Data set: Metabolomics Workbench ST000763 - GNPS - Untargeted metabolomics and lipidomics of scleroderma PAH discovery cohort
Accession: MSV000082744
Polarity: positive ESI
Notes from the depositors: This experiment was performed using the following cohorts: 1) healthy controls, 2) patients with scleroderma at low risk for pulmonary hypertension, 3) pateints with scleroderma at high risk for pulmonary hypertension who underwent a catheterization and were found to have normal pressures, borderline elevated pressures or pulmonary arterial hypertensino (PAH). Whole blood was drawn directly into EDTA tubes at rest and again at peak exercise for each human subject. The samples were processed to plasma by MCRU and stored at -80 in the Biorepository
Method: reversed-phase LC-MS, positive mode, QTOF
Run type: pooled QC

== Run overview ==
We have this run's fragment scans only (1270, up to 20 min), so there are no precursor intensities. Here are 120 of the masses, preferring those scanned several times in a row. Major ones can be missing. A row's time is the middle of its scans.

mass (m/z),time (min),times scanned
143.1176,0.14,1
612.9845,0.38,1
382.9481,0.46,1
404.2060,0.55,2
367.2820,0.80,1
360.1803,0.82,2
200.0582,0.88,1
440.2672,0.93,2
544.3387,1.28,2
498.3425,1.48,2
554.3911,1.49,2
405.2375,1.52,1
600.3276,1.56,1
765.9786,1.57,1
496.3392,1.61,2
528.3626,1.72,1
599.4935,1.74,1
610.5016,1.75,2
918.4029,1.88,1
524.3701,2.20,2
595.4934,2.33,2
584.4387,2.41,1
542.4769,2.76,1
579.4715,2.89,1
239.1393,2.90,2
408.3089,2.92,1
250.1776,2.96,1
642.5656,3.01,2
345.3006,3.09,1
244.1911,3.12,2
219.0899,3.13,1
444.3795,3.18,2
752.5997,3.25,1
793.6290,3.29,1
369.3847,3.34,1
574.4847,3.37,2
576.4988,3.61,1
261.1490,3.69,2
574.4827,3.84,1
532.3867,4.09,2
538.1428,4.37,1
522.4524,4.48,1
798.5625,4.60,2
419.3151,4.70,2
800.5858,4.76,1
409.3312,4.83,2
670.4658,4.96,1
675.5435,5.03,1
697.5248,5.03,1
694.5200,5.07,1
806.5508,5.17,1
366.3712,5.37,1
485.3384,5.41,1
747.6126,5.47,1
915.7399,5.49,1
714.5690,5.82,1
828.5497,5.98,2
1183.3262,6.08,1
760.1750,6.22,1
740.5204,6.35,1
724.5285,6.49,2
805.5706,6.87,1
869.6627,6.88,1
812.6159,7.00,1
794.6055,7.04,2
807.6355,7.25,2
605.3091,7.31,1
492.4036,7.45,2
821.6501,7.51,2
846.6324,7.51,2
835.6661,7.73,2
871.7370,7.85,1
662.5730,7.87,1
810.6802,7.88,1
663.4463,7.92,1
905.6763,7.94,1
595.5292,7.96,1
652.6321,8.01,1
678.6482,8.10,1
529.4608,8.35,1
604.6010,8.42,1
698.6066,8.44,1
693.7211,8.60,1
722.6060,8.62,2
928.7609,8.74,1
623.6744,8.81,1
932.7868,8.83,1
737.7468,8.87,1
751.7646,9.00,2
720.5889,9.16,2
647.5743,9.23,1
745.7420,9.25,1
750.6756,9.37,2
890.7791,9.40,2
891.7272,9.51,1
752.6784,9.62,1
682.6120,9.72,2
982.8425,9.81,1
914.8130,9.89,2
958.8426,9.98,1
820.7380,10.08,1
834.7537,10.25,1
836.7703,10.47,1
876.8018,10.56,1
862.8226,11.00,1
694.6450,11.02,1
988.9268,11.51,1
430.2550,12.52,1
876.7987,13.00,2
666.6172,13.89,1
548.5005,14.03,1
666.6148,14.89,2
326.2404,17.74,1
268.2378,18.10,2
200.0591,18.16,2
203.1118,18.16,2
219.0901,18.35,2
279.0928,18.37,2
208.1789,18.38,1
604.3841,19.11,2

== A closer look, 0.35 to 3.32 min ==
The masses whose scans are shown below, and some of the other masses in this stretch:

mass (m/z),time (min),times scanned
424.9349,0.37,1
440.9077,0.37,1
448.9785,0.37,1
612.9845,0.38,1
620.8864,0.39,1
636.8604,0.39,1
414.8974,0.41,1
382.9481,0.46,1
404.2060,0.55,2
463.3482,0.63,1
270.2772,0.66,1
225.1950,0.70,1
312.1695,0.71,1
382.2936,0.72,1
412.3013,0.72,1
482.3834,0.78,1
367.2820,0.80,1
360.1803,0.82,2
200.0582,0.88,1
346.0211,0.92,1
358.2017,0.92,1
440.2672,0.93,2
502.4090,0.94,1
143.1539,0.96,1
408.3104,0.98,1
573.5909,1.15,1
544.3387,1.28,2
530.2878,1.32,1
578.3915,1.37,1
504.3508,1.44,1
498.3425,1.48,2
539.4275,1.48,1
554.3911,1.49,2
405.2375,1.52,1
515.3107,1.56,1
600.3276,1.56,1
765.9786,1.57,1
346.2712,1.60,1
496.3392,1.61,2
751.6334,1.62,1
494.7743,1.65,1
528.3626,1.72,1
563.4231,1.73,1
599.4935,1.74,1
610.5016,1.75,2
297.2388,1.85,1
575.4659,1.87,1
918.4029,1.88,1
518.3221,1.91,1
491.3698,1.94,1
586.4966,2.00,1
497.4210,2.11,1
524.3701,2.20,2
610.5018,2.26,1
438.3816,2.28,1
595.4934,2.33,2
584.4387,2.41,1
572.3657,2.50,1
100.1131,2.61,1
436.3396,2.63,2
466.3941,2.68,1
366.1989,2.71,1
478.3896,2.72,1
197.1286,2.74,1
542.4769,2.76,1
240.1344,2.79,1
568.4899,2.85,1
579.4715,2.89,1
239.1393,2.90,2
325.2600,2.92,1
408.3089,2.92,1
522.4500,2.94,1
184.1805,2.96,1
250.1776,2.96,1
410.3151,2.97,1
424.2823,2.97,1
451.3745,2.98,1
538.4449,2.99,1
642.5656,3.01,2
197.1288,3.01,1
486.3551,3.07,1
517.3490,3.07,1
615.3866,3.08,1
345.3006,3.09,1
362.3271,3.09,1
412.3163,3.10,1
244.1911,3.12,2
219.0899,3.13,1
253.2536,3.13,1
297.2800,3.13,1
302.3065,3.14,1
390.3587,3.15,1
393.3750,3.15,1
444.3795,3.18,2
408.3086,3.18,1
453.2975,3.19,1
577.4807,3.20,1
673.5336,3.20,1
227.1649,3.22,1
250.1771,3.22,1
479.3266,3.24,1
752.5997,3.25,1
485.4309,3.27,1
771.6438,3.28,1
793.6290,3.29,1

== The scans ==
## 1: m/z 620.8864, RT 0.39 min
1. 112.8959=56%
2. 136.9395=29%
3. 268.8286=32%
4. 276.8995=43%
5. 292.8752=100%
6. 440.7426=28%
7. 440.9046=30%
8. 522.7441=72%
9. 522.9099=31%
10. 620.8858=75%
Reads as inorganic or metal-containing ion. Estimated probability 0.80.

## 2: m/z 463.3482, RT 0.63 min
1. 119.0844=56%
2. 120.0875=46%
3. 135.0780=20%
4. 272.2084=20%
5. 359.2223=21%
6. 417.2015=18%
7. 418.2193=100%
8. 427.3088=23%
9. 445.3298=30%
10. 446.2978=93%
Not annotated.

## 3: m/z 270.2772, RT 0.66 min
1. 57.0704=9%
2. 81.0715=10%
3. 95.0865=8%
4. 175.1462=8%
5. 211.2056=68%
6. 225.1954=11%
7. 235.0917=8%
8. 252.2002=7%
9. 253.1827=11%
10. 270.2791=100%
Losses from the precursor: C3H9N to 211.2056. Low-mass fragments fit 57.0704 C4H9+. Tentative formulas, best first: C17H36NO+, score 0.20.

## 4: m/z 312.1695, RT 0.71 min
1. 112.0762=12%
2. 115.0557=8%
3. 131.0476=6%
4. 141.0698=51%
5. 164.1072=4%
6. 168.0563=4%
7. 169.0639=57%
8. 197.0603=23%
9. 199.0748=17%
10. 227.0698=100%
Tentative formulas, best first: C18H22N3O2+, score 0.70. The first would be C18H21N3O2 as [M+H]+. Assuming C18H22N3O2+: peaks explained: 199.0748 C13H11O2+, 197.0603 C13H9O2+, 141.0698 C11H9+, 112.0762 C6H10NO+.

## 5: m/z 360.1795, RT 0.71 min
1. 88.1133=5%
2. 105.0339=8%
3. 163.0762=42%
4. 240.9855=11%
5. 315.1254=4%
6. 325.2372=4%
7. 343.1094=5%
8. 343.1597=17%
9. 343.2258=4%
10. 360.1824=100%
[M+NH4]+ of C20H22O5; a weak lead is Di(propylene glycol) dibenzoate, CC(COCC(C)OC(=O)c1ccccc1)OC(=O)c1ccccc1 or something close to it. Estimated probability 0.55.
Chance of each structure for C20H22O5 [M+NH4]+: Di(propylene glycol) dibenzoate, CC(COCC(C)OC(=O)c1ccccc1)OC(=O)c1ccccc1, p=0.38; 3-(3-benzoyloxypropoxy)propyl benzoate, O=C(OCCCOCCCOC(=O)c1ccccc1)c1ccccc1, p=0.08; 2-(2-benzoyloxypropoxy)propyl benzoate, CC(COC(=O)c1ccccc1)OCC(C)OC(=O)c1ccccc1, p=0.04; 2-(1-benzoyloxypropan-2-yloxy)propyl benzoate, CC(COC(=O)c1ccccc1)OC(C)COC(=O)c1ccccc1, p=0.03; other, p=0.47
Peaks: 360.1824 = C20H26NO5+ (precursor); 163.0762 = C10H11O2+; 105.0339 = C7H5O+

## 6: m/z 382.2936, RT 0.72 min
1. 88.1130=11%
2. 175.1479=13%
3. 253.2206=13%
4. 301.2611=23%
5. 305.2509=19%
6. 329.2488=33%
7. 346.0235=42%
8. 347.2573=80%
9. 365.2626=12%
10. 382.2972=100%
Tentative composition C22H40NO4+. Estimated probability 0.80.
Peaks: 382.2972 = C22H40NO4+ (precursor); 347.2573 = C22H35O3+ loss of H2O + NH3; 329.2488 = C22H33O2+ loss of 2 H2O + NH3; 175.1479 = C13H19+; 88.1130 = C5H14N+

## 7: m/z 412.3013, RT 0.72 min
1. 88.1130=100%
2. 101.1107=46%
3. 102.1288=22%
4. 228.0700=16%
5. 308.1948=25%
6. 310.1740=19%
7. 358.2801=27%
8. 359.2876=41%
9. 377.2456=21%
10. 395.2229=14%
Low-mass fragments fit 102.1288 C6H16N+, 88.1130 C5H14N+.

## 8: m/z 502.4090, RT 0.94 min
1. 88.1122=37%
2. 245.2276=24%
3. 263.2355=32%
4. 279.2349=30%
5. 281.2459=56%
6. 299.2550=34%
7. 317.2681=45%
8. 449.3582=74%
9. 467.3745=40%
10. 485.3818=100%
Losses from the precursor: NH3 to 485.3818, H2O + NH3 to 467.3745. Low-mass fragments fit 88.1122 C5H14N+.

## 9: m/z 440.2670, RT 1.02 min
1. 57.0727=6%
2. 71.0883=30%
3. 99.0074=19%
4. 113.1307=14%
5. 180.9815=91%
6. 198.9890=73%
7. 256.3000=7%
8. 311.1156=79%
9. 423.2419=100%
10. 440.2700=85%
[M+NH4]+ of C20H38O7S, probably Docusate, CCCCC(CC)COC(=O)CC(C(=O)OCC(CC)CCCC)S(=O)(=O)O. Estimated probability 0.77.
Chance of each structure for C20H38O7S [M+NH4]+: Docusate, CCCCC(CC)COC(=O)CC(C(=O)OCC(CC)CCCC)S(=O)(=O)O, p=0.77; 1,4-dioctoxy-1,4-dioxobutane-2-sulfonic acid, CCCCCCCCOC(=O)CC(C(=O)OCCCCCCCC)S(=O)(=O)O, p=0.04; other, p=0.19
Peaks: 440.2700 = C20H42NO7S+ (precursor); 423.2419 = C20H39O7S+ loss of NH3; 311.1156 = C12H23O7S+; 256.3000 = C17H38N+; 180.9815 = C4H5O6S+; 99.0074 = C4H3O3+

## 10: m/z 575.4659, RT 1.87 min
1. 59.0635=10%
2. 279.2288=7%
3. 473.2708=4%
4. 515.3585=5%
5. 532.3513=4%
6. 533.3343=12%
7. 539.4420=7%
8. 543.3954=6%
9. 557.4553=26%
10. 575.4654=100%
Tentative composition C36H63O5+.

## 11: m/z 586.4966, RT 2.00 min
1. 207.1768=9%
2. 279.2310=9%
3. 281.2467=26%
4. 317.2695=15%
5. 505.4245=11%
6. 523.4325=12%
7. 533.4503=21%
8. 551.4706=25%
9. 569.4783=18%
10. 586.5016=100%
No annotation.

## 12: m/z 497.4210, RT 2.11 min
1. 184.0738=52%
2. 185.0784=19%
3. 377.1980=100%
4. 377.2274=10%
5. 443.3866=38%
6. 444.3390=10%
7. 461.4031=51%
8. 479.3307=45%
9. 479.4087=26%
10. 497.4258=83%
Losses from the precursor: 2 H2O to 461.4031.

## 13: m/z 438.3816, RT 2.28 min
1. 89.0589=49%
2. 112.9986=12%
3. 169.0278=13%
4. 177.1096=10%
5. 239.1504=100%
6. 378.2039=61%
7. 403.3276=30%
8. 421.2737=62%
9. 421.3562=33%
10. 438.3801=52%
C23H52NO6+; most likely C23H48O6 as [M+NH4]+. No structure assigned.

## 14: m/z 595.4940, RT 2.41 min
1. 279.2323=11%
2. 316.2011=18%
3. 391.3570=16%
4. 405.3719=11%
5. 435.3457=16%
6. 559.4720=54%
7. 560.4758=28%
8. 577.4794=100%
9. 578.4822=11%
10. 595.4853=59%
Tentative composition C36H67O6+. This scan alone may not settle the call.

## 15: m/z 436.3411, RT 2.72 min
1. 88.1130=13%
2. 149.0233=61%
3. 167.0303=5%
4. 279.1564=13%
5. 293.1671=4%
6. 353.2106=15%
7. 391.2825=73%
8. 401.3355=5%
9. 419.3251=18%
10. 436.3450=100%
Tentative composition C26H46NO4+. This scan alone may not settle the call. Estimated probability 0.70.
Chance of each structure for C26H42O4 [M+NH4]+: Diisononyl phthalate, CC(C)CCCCCCOC(=O)c1ccccc1C(=O)OCCCCCCC(C)C, p=0.05; 2-octadecoxycarbonylbenzoic acid, CCCCCCCCCCCCCCCCCCOC(=O)c1ccccc1C(=O)O, p=0.03; Octyl decyl phthalate, CCCCCCCCCCOC(=O)c1ccccc1C(=O)OCCCCCCCC, p=0.03; Dinonyl phthalate, CCCCCCCCCOC(=O)c1ccccc1C(=O)OCCCCCCCCC, p=0.03; other, p=0.86
Peaks: 436.3450 = C26H46NO4+ (precursor); 391.2825 = C24H39O4+ loss of C2H7N; 149.0233 = C8H5O3+

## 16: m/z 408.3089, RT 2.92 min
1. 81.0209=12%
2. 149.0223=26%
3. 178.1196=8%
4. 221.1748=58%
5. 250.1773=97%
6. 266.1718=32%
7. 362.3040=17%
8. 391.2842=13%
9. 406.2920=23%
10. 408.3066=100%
Losses from the precursor: NH3 to 391.2842, CH2O2 to 362.3040.

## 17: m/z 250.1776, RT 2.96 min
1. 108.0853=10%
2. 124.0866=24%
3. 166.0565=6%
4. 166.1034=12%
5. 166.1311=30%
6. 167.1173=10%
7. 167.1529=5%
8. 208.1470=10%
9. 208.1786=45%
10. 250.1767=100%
Tentative composition C13H25NNaO2+. Another ion of the same compound would help confirm this.

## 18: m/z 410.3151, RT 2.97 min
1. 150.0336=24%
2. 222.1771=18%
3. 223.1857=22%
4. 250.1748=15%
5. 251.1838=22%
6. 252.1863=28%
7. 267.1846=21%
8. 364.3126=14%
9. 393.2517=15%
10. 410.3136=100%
Losses from the precursor: CH2O2 to 364.3126.

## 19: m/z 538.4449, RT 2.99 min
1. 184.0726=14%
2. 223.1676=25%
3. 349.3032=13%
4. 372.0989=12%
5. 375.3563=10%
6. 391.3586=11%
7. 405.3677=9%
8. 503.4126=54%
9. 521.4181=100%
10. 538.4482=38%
Losses from the precursor: NH3 to 521.4181.

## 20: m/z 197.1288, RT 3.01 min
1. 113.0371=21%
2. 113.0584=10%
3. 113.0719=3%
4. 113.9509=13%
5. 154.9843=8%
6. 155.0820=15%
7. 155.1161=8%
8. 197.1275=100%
Tentative composition C10H17N2O2+.

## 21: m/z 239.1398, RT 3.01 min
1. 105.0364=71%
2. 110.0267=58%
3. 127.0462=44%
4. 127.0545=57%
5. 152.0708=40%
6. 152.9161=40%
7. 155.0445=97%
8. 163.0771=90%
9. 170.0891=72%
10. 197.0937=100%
Losses from the precursor: C3H6 to 197.0937.

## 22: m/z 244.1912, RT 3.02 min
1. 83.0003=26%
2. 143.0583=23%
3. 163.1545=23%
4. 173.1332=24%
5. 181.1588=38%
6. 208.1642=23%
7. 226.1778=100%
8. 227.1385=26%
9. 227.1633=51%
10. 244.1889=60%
No annotation.

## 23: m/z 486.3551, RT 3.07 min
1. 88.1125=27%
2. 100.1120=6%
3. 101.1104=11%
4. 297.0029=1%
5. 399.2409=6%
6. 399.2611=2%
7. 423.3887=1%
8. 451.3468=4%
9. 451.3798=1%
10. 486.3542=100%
Tentative composition C28H49NNaO4+. Another ion of the same compound would help confirm this. Estimated probability 0.61.
Peaks: 486.3542 = C28H49NNaO4+ (precursor); 100.1120 = C6H14N+; 88.1125 = C5H14N+

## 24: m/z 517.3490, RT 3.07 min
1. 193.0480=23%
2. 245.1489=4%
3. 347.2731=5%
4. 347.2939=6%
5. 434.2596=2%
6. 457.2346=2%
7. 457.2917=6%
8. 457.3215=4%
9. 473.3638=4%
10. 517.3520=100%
C29H50NaO6+; most likely C29H50O6 as [M+Na]+. No structure assigned. This scan alone may not settle the call. Estimated probability 0.73.
Peaks: 517.3520 = C29H50NaO6+ (precursor); 473.3638 = C28H50NaO4+ loss of CO2; 457.2917 = C26H42NaO5+ loss of C3H8O; 347.2731 = C26H35+; 193.0480 = C8H10NaO4+

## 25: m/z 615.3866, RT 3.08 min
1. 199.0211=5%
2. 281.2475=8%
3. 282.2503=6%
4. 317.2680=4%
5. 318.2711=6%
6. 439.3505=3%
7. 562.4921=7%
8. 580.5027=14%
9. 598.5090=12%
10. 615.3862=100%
Ion formula C34H56NaO8+; adduct and structure open. Another ion of the same compound would help confirm this.

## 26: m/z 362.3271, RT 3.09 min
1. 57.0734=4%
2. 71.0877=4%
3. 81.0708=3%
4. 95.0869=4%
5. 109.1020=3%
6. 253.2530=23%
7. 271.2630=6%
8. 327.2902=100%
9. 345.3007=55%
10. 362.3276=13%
Likely the lipid MG 17:0 (C20H40O4, [M+NH4]+). Estimated probability 0.83.
Peaks: 362.3276 = C20H44NO4+ (precursor); 345.3007 = C20H41O4+ loss of NH3; 327.2902 = C20H39O3+ loss of H2O + NH3; 271.2630 = C17H35O2+ loss of C3H9NO2; 253.2530 = C17H33O+

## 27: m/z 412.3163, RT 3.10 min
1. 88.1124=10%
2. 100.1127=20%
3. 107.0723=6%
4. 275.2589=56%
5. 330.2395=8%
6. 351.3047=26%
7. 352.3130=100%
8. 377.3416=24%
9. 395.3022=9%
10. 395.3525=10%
Low-mass fragments fit 100.1127 C6H14N+, 88.1124 C5H14N+.

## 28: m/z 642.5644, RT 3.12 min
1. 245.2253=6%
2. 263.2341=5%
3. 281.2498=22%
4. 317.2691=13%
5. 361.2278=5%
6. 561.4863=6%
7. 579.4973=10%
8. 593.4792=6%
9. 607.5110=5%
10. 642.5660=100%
Tentative composition C38H76NO6+. Estimated probability 0.53.
Peaks: 642.5660 = C38H76NO6+ (precursor); 579.4973 = C36H67O5+; 561.4863 = C36H65O4+; 317.2691 = C18H37O4+; 281.2498 = C18H33O2+; 245.2253 = C18H29+

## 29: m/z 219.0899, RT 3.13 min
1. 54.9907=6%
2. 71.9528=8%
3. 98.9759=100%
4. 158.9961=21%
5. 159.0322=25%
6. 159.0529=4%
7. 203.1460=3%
Reads as metal adduct ion. Estimated probability 0.71.

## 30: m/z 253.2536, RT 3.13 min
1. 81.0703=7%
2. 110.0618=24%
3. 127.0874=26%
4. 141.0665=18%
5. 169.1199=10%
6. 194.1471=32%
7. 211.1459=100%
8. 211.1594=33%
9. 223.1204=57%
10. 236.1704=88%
Low-mass fragments fit 81.0703 C6H9+.

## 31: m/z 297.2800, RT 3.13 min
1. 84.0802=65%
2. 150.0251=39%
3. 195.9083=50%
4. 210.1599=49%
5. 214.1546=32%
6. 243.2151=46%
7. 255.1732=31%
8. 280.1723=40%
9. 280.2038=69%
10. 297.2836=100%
Low-mass fragments fit 84.0802 C5H10N+.

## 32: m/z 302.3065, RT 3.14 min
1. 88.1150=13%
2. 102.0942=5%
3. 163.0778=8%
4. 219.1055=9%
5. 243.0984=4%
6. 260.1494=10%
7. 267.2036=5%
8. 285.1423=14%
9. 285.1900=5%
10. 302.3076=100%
Ion formula C18H40NO2+; adduct and structure open. This scan alone may not settle the call.

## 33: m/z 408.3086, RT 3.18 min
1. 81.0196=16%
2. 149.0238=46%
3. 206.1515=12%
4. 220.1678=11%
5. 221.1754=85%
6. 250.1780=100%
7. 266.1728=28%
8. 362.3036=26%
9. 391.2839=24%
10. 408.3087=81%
C24H42NO4+; most likely C24H38O4 as [M+NH4]+. No structure assigned. This scan alone may not settle the call. Estimated probability 0.72.
Peaks: 408.3087 = C24H42NO4+ (precursor); 391.2839 = C24H39O4+ loss of NH3; 221.1754 = C11H25O4+; 149.0238 = C8H5O3+

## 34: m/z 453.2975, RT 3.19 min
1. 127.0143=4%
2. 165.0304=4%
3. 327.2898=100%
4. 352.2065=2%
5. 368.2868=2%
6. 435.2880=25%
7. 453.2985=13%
C22H46O7P+; most likely C22H45O7P as [M+H]+. No structure assigned. Estimated probability 0.83.
Chance of each structure for C22H45O7P [M+H]+: CCCCCCCCCCCCCCCCC(=O)OCC(O)COP(=O)(OC)OC (in silico), p=0.15; other, p=0.85
Peaks: 453.2985 = C22H46O7P+ (precursor); 435.2880 = C22H44O6P+ loss of H2O; 327.2898 = C20H39O3+; 165.0304 = C5H10O4P+

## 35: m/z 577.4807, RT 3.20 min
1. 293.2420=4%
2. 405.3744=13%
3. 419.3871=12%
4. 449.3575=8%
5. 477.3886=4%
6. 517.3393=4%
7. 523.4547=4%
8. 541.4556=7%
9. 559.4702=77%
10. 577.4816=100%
Tentative composition C36H65O5+. This scan alone may not settle the call. Estimated probability 0.79.
Chance of each structure for C36H64O5 [M+H]+: CC1CC(C)(C)C2CCC3(C)C(CCC4C5(C)CCC(C(C)C(O)CC(O)C(O)C(O)CO)C5CCC43C)C2(C)C1, p=0.06; CC1CC(C)(C)C2CCC3(C)C(CCC4C5(C)CCC(C(C)CC(O)C(O)C(O)C(O)CO)C5CCC43C)C2(C)C1, p=0.03; CCOC(O)CC1CCC(C2CCC(C)C3C(O)C4C(C)C5(C)C(O)C(C(C)O)C(C)CC5(C)CC4(C)CC23)CC1, p=0.03; other, p=0.88
Peaks: 577.4816 = C36H65O5+ (precursor); 559.4702 = C36H63O4+ loss of H2O; 523.4547 = C36H59O2+ loss of 3 H2O; 419.3871 = C28H51O2+; 405.3744 = C27H49O2+

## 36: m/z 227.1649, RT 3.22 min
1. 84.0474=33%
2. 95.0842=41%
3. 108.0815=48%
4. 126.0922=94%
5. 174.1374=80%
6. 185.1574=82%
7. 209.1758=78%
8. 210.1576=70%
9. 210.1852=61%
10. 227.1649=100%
Tentative composition C13H23O3+. This spectrum alone may not be enough to confirm it. Much of the strong signal is not assigned to this ion.

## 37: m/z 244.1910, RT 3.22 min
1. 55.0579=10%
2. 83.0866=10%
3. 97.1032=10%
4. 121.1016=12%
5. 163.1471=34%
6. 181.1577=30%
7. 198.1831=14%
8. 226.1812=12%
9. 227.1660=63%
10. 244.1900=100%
Ion formula C13H26NO3+; adduct and structure open. This scan alone may not settle the call.

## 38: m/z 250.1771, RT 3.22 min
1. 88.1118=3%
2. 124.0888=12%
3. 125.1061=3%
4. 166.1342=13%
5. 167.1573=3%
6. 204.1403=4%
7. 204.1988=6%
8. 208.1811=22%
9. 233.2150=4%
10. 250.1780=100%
Tentative composition C13H25NNaO2+. Another ion of the same compound would help confirm this. Estimated probability 0.80.
Peaks: 250.1780 = C13H25NNaO2+ (precursor); 88.1118 = C5H14N+

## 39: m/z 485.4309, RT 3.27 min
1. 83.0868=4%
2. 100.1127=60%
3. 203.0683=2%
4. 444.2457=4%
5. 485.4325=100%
Low-mass fragments fit 100.1127 C6H14N+. Tentative formulas, best first: C28H57N2O4+, score 0.23.

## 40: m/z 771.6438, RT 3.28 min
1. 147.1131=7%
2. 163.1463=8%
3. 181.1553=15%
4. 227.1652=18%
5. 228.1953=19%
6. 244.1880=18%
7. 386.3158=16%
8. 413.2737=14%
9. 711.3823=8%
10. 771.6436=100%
Low-mass fragments fit 147.1131 C6H15N2O2+.

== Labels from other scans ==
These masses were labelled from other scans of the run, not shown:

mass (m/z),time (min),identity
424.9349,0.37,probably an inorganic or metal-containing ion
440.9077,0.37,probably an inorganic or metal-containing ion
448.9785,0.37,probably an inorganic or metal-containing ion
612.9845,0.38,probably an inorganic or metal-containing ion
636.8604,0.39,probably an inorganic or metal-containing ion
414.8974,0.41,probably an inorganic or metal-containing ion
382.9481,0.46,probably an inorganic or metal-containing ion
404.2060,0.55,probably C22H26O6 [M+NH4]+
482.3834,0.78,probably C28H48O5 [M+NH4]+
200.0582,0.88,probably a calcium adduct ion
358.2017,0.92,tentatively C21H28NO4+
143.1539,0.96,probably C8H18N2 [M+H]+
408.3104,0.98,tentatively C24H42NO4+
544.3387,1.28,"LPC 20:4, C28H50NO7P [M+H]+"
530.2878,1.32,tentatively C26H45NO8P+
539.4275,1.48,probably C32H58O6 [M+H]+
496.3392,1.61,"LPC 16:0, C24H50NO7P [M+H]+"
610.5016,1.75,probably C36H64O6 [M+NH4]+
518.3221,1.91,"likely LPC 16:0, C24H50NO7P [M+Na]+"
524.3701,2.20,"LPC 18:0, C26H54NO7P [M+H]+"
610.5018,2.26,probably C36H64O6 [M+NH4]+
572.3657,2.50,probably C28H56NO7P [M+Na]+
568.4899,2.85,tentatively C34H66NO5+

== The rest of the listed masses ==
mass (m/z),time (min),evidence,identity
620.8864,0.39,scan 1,probably an inorganic or metal-containing ion
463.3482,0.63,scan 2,no label
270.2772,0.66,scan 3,no label
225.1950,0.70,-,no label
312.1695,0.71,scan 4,no label
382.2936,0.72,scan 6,tentatively C22H40NO4+
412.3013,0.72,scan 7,no label
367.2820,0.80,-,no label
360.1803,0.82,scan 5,"tentatively Di(propylene glycol) dibenzoate or an isomer, C20H22O5 [M+NH4]+, usually a lab contaminant"
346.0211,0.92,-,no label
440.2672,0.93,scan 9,"likely Docusate, C20H38O7S [M+NH4]+, usually a lab contaminant"
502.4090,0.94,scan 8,no label
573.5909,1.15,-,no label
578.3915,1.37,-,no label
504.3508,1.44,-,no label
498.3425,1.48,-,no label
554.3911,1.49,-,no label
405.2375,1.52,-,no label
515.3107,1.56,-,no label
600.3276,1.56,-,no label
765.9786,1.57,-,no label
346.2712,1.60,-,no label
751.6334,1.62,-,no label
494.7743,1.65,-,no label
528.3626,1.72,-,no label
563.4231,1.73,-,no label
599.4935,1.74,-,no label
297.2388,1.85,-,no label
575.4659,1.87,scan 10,tentatively C36H63O5+
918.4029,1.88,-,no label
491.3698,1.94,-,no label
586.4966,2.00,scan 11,no label
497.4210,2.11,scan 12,no label
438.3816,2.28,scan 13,probably C23H48O6 [M+NH4]+
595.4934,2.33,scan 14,tentatively C36H67O6+
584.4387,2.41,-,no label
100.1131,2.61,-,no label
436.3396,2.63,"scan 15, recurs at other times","tentatively C26H46NO4+ (perhaps background, or a peak's tail)"
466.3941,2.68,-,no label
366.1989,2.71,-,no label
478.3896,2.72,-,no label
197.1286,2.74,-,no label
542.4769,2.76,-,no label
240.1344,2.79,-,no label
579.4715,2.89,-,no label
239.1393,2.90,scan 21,no label
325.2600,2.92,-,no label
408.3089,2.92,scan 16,no label
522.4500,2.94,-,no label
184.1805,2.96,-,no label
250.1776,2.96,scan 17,tentatively C13H25NNaO2+
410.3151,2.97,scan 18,no label
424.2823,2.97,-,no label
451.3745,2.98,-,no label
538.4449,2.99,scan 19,no label
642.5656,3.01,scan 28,tentatively C38H76NO6+
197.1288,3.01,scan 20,tentatively C10H17N2O2+
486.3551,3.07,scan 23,tentatively C28H49NNaO4+
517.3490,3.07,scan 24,probably C29H50O6 [M+Na]+
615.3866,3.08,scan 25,probably C34H56NaO8+
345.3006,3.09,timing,probably [M+H]+ of the molecule that gives 362.3271 (likely MG 17:0)
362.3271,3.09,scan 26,"likely MG 17:0, C20H40O4 [M+NH4]+"
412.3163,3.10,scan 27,no label
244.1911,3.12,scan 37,probably C13H26NO3+
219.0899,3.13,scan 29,probably a metal adduct ion
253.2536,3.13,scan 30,no label
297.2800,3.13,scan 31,no label
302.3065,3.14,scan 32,probably C18H40NO2+
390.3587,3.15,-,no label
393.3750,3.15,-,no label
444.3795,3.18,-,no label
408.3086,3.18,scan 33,probably C24H38O4 [M+NH4]+
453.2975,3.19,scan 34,probably C22H45O7P [M+H]+
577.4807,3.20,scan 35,tentatively C36H65O5+
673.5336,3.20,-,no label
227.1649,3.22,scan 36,tentatively C13H23O3+ (the spectrum may be mixed)
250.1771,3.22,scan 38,tentatively C13H25NNaO2+
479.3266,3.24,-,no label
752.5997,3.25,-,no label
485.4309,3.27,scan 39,no label
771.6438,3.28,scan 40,no label
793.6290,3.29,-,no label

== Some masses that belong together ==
- At 3.09 min, 2 masses probably come from one molecule, likely MG 17:0 (C20H40O4): 362.3271 [M+NH4]+ and 345.3006 [M+H]+.